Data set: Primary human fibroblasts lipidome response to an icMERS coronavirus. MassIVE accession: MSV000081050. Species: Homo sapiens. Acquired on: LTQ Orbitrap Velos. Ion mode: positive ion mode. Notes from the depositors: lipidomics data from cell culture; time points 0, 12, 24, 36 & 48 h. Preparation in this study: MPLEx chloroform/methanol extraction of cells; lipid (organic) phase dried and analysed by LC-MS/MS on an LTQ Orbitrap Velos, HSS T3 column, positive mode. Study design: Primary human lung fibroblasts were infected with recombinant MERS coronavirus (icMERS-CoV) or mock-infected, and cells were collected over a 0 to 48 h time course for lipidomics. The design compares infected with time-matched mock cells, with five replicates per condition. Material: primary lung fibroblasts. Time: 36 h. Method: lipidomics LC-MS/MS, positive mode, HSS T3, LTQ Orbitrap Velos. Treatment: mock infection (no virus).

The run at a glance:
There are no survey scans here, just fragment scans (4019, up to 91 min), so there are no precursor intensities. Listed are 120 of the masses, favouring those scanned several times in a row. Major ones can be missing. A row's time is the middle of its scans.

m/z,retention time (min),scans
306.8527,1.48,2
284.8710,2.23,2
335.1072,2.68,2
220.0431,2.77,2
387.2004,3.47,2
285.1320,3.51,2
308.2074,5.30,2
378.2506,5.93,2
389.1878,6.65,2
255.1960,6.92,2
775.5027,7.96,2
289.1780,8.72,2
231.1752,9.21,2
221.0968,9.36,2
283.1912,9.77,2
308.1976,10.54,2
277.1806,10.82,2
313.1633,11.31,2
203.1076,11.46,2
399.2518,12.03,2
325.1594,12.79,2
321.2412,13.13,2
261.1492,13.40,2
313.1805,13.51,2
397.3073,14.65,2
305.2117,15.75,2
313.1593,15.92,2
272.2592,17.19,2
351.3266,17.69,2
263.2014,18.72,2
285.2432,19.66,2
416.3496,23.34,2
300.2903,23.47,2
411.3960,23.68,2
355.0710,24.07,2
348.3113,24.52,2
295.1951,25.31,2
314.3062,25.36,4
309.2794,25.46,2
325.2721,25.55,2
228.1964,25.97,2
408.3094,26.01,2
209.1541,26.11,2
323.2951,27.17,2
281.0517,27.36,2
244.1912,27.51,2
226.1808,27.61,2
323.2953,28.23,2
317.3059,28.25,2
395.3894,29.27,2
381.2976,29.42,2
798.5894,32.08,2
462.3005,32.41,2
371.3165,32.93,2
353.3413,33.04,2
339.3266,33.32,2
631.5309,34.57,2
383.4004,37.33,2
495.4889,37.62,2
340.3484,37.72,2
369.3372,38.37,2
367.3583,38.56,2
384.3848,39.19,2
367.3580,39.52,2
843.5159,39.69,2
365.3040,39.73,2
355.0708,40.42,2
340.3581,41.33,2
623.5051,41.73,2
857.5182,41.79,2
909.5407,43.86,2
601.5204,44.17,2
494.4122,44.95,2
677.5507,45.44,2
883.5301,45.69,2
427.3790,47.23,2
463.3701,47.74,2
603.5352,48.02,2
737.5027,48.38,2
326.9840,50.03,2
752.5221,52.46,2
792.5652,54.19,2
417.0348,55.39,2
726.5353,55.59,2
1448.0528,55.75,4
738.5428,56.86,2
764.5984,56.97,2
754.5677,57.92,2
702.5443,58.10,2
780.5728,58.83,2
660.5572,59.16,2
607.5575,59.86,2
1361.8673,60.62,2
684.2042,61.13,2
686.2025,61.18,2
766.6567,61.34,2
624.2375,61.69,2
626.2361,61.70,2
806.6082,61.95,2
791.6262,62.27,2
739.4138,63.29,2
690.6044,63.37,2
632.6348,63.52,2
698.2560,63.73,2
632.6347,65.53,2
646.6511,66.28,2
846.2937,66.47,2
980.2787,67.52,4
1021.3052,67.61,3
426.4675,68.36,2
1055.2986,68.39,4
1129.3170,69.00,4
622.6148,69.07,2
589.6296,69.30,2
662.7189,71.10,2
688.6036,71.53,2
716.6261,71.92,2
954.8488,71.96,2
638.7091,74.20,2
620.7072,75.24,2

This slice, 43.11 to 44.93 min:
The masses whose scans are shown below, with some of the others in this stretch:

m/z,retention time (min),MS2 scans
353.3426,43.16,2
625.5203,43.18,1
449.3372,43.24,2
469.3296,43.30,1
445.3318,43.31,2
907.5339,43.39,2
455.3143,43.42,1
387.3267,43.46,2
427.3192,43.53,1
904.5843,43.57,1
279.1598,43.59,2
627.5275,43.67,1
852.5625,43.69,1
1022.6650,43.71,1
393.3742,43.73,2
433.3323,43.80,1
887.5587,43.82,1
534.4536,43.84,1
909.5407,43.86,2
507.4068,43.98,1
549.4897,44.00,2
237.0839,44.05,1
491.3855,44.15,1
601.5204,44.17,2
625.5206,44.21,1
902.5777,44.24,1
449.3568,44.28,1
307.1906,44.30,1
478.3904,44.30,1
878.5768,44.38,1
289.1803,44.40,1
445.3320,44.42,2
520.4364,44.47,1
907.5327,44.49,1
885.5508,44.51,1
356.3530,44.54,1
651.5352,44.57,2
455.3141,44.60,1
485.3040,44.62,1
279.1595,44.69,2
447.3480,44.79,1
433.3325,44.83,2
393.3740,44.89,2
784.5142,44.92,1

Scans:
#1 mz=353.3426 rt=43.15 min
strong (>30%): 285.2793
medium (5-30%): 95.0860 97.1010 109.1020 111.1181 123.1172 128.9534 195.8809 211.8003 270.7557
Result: Composition C23H45O2+; not identified further. A better scan would help confirm this. Confidence 0.91.
Peaks: 285.2793 C18H37O2+ loss of C5H8; 123.1172 C9H15+; 109.1020 C8H13+; 97.1010 C7H13+; 95.0860 C7H11+

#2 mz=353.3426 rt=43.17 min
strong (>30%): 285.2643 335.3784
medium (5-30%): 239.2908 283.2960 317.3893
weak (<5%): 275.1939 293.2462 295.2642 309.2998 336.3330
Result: Best ion formula, uncertain: C23H45O2+. A better scan would help confirm this. Much of the strong signal is not assigned to this ion.

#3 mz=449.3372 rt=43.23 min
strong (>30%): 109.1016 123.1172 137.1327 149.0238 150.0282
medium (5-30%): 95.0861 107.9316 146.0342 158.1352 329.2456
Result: Best ion formula, uncertain: C26H45N2O4+. A better scan would help confirm this. Confidence 0.78.
Peaks: 149.0238 C8H5O3+; 137.1327 C10H17+; 123.1172 C9H15+; 109.1016 C8H13+; 95.0861 C7H11+

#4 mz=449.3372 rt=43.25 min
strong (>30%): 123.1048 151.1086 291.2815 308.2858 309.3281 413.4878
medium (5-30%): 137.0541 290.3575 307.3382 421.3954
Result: Best ion formula, uncertain: C26H45N2O4+. A better scan would help confirm this.

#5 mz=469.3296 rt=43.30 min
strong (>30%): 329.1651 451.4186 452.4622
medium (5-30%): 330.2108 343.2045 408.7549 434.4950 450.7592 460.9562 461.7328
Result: Best ion formula, uncertain: C28H46NaO4+. This ion alone may not settle the call. Much of the strong signal is not assigned to this ion.

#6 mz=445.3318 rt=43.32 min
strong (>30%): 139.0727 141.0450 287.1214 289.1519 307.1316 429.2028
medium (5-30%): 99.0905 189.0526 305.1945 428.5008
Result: Best ion formula, uncertain: C28H45O4+. A better scan would help confirm this. Much of the strong signal is not assigned to this ion.

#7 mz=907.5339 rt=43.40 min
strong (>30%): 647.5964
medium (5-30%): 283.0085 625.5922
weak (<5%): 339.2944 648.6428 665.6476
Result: Likely formula C47H81O13P ([M+Na]+, ion C47H81NaO13P+). Confidence 0.91. Class: Glycerophospholipids. A better scan would help confirm this.
Peaks: 647.5964 C42H79O4+; 283.0085 C11H7O9+

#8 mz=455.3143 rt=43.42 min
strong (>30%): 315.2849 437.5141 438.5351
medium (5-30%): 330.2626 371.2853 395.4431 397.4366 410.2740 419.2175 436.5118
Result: Composition C27H44NaO4+; not identified further. This ion alone may not settle the call.

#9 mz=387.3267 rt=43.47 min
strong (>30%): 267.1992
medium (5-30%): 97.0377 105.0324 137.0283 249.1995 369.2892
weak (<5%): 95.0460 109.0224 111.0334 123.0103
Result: Composition C26H43O2+; not identified further. A better scan would help confirm this. Much of the strong signal is not assigned to this ion.

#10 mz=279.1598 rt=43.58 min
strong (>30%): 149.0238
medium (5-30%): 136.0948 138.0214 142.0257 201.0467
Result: Likely formula C16H22O4 ([M+H]+, ion C16H23O4+). Confidence 0.78. Class: Benzene and substituted derivatives.
Peaks: 149.0238 C8H5O3+

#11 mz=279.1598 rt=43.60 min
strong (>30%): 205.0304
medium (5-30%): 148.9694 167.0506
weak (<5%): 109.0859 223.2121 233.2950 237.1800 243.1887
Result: Composition C16H23O4+; not identified further. A better scan would help confirm this. Much of the strong signal is not assigned to this ion.

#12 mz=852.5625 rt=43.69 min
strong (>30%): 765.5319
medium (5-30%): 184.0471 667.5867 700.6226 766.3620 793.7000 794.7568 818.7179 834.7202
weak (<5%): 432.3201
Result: Best ion formula, uncertain: C43H83NO13P+. This ion alone may not settle the call.

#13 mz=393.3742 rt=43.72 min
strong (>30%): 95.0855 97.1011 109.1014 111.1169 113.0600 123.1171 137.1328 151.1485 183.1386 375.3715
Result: Best ion formula, uncertain: C26H49O2+. Confidence 0.82.
Peaks: 183.1386 C11H19O2+; 151.1485 C11H19+; 137.1328 C10H17+; 123.1171 C9H15+; 113.0600 C6H9O2+; 111.1169 C8H15+; 109.1014 C8H13+; 97.1011 C7H13+; 95.0855 C7H11+

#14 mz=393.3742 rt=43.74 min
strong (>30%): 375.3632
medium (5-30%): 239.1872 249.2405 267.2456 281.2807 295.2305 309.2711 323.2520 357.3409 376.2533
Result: Best ion formula, uncertain: C26H49O2+. Confidence 0.61. Class: Fatty Acyls.
Peaks: 375.3632 C26H47O+ loss of H2O

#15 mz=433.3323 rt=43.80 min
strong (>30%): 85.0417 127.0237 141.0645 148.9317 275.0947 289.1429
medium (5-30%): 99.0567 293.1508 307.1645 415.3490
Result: Best ion formula, uncertain: C27H45O4+. A better scan would help confirm this. Much of the strong signal is not assigned to this ion.

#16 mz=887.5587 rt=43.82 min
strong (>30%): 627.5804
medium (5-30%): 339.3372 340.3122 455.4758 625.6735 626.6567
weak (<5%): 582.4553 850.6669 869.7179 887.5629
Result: Best ion formula, uncertain: C47H82O13P+. The selected precursor is its M+2 isotope peak.

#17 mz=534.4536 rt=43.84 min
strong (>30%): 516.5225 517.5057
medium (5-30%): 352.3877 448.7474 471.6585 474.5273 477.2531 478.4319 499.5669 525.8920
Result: Best ion formula, uncertain: C33H60NO4+. A better scan would help confirm this. Much of the strong signal is not assigned to this ion.

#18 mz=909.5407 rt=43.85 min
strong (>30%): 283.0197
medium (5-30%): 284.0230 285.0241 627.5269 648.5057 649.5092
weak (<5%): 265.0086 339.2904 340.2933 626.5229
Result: A weak lead: PI 38:5, C47H81O13P, [M+Na]+. The selected precursor is its M+2 isotope peak. Confidence 0.56.

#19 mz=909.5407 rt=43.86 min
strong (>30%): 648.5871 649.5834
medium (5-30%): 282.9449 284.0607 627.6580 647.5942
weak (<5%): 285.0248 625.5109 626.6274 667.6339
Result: Probably PI 38:5, C47H81O13P, as [M+Na]+. The selected precursor is its M+2 isotope peak. Confidence 0.75.

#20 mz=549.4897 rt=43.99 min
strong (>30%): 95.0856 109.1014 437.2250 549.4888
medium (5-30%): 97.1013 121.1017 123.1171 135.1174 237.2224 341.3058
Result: Best ion formula, uncertain: C35H65O4+. A better scan would help confirm this. Confidence 0.75.
Peaks: 549.4888 C35H65O4+ (precursor); 341.3058 C21H41O3+; 237.2224 C16H29O+; 135.1174 C10H15+; 123.1171 C9H15+; 121.1017 C9H13+; 109.1014 C8H13+; 97.1013 C7H13+; 95.0856 C7H11+

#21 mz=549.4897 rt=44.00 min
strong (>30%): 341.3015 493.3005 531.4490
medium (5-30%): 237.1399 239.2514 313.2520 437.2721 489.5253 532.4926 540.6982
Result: Best ion formula, uncertain: C35H65O4+. A better scan would help confirm this. Much of the strong signal is not assigned to this ion.

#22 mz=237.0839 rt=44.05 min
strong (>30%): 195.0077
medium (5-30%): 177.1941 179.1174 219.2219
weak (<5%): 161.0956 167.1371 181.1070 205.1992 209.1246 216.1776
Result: Likely inorganic or metal-containing ion. A better scan would help confirm this. Confidence 0.91.

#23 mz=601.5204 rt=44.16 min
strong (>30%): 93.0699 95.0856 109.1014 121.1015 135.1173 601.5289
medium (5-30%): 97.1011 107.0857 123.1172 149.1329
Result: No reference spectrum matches. Candidate ion formulas, none certain: C39H69O4+, score 0.90. The first would be C39H68O4 as [M+H]+. Assuming C39H69O4+: assigned product ions: 149.1329 C11H17+, 135.1173 C10H15+, 123.1172 C9H15+, 121.1015 C9H13+, 109.1014 C8H13+, 107.0857 C8H11+, 97.1011 C7H13+, 95.0856 C7H11+, 93.0699 C7H9+.

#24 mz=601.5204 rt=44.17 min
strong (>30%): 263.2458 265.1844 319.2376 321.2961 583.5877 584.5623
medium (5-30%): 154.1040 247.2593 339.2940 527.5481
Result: Best ion formula, uncertain: C39H69O4+. A better scan would help confirm this. Much of the strong signal is not assigned to this ion.

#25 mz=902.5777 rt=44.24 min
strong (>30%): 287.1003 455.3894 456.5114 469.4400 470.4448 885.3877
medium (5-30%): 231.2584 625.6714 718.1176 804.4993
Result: Best ion formula, uncertain: C47H85NO13P+. This ion alone may not settle the call.

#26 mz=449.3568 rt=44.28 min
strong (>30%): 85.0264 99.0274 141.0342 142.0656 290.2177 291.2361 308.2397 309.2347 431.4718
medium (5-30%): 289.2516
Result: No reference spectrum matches. No formula scored well. Low-mass fragments fit 142.0656 C10H8N+.

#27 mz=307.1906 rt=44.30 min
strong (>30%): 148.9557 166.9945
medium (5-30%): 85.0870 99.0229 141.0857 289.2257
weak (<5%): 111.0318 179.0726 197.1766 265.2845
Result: Composition C18H27O4+; not identified further. A better scan would help confirm this. Much of the strong signal is not assigned to this ion.

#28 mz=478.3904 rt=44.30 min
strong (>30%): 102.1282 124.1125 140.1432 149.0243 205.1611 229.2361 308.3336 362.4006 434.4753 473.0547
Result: Composition C29H52NO4+; not identified further.

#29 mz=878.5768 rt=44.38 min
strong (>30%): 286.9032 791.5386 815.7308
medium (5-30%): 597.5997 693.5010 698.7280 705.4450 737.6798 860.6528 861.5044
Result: Best ion formula, uncertain: C45H85NO13P+. Much of the strong signal is not assigned to this ion.

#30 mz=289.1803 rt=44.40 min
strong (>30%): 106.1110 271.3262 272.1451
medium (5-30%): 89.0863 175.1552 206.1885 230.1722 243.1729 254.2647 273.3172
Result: Best ion formula, uncertain: C18H25O3+. This ion alone may not settle the call. Much of the strong signal is not assigned to this ion.

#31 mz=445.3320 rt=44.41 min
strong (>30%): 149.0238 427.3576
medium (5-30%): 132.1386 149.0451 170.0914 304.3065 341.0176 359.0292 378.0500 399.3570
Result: Best ion formula, uncertain: C28H45O4+.

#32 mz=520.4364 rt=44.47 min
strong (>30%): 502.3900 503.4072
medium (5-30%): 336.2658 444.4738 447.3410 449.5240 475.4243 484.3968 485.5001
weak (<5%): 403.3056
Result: Best ion formula, uncertain: C32H58NO4+. A better scan would help confirm this.

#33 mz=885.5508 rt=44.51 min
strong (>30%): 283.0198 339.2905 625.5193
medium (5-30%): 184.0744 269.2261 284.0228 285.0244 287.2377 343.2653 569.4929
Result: Best ion formula, uncertain: C47H82O13P+. Confidence 0.67.
Peaks: 569.4929 C38H65O3+; 339.2905 C21H39O3+; 287.2377 C20H31O+; 269.2261 C20H29+

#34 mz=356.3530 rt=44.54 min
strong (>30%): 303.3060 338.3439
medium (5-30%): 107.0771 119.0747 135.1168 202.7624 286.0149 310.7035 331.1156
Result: Composition C22H46NO2+; not identified further.

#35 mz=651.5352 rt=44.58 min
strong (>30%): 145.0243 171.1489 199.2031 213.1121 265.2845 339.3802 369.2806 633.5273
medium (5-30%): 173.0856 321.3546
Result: Best ion formula, uncertain: C43H71O4+. Much of the strong signal is not assigned to this ion.

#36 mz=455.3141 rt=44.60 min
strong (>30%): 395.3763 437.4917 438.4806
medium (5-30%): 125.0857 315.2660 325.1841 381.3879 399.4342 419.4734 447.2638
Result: Best ion formula, uncertain: C27H44NaO4+. This ion alone may not settle the call. Much of the strong signal is not assigned to this ion.

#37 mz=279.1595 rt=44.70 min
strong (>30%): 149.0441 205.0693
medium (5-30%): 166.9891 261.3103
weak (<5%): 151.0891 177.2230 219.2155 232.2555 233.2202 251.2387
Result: Composition C16H23O4+; not identified further. A better scan would help confirm this. Much of the strong signal is not assigned to this ion.

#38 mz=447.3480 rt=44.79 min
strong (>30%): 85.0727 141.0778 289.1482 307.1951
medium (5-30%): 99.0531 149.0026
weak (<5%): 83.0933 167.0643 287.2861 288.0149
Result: Best ion formula, uncertain: C28H47O4+. Much of the strong signal is not assigned to this ion.

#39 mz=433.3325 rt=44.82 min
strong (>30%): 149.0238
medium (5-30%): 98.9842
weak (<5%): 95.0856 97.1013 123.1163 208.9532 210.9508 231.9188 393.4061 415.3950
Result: Best ion formula, uncertain: C27H45O4+. Confidence 0.58.
Structure candidates for C27H44O4 [M+H]+, most likely first: 2-O-decyl 1-O-nonyl benzene-1,2-dicarboxylate, CCCCCCCCCCOC(=O)c1ccccc1C(=O)OCCCCCCCCC, p=0.16; not listed, p=0.84
Peaks: 149.0238 C8H5O3+

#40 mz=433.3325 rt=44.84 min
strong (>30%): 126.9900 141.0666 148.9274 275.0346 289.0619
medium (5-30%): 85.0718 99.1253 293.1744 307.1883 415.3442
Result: Best ion formula, uncertain: C27H45O4+. A better scan would help confirm this. Much of the strong signal is not assigned to this ion.

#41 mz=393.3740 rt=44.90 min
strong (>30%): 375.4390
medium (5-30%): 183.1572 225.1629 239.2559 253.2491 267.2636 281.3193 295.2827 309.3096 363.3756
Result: Best ion formula, uncertain: C26H49O2+. A better scan would help confirm this. Much of the strong signal is not assigned to this ion.

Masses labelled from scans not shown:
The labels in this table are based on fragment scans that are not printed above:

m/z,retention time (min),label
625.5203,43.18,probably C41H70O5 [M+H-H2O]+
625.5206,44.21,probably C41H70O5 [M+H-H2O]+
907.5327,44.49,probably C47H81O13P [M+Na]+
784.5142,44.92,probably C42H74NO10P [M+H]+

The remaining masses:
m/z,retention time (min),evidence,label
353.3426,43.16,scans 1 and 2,probably C23H45O2+
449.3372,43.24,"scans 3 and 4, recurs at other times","tentatively C26H45N2O4+ (perhaps background, or a peak's tail)"
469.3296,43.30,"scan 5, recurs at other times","tentatively C28H46NaO4+ (the spectrum may be mixed) (perhaps background, or a peak's tail)"
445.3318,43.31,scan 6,tentatively C28H45O4+ (the spectrum may be mixed)
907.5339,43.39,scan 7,probably C47H81O13P [M+Na]+
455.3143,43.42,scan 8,probably C27H44NaO4+
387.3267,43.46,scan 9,probably C26H43O2+ (the spectrum may be mixed)
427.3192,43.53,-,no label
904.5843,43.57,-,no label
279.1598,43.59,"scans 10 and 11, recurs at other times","probably C16H22O4 [M+H]+ (perhaps background, or a peak's tail)"
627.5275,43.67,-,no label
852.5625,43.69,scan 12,tentatively C43H83NO13P+
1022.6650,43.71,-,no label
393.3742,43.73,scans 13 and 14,tentatively C26H49O2+
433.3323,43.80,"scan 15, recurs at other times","tentatively C27H45O4+ (the spectrum may be mixed) (perhaps background, or a peak's tail)"
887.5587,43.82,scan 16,perhaps an isotope peak of C47H82O13P+
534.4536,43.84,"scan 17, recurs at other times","tentatively C33H60NO4+ (the spectrum may be mixed) (perhaps background, or a peak's tail)"
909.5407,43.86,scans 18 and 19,perhaps an isotope peak of C47H81NaO13P+
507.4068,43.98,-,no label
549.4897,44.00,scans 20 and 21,tentatively C35H65O4+
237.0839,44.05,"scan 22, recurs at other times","probably an inorganic or metal-containing ion (perhaps background, or a peak's tail)"
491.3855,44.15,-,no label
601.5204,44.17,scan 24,tentatively C39H69O4+ (the spectrum may be mixed)
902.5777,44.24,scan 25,tentatively C47H85NO13P+
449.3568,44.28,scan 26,no label
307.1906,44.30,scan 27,probably C18H27O4+ (the spectrum may be mixed)
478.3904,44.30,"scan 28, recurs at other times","probably C29H52NO4+ (perhaps background, or a peak's tail)"
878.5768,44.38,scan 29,tentatively C45H85NO13P+ (the spectrum may be mixed)
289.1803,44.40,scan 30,tentatively C18H25O3+ (the spectrum may be mixed)
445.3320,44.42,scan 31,tentatively C28H45O4+
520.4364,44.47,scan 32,tentatively C32H58NO4+
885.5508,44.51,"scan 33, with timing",probably [M+H]+ of the molecule that gives 907.5327 (C47H81O13P)
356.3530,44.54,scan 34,probably C22H46NO2+
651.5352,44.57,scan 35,tentatively C43H71O4+ (the spectrum may be mixed)
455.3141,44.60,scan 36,tentatively C27H44NaO4+ (the spectrum may be mixed)
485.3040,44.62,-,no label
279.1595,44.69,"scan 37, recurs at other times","probably C16H23O4+ (the spectrum may be mixed) (perhaps background, or a peak's tail)"
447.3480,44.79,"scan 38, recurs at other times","tentatively C28H47O4+ (the spectrum may be mixed) (perhaps background, or a peak's tail)"
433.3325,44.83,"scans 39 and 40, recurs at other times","tentatively C27H45O4+ (perhaps background, or a peak's tail)"
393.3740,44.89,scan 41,tentatively C26H49O2+ (the spectrum may be mixed)

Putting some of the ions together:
- At 44.49 min, 2 masses probably come from one molecule, C47H81O13P: 907.5327 [M+Na]+ and 885.5508 [M+H]+.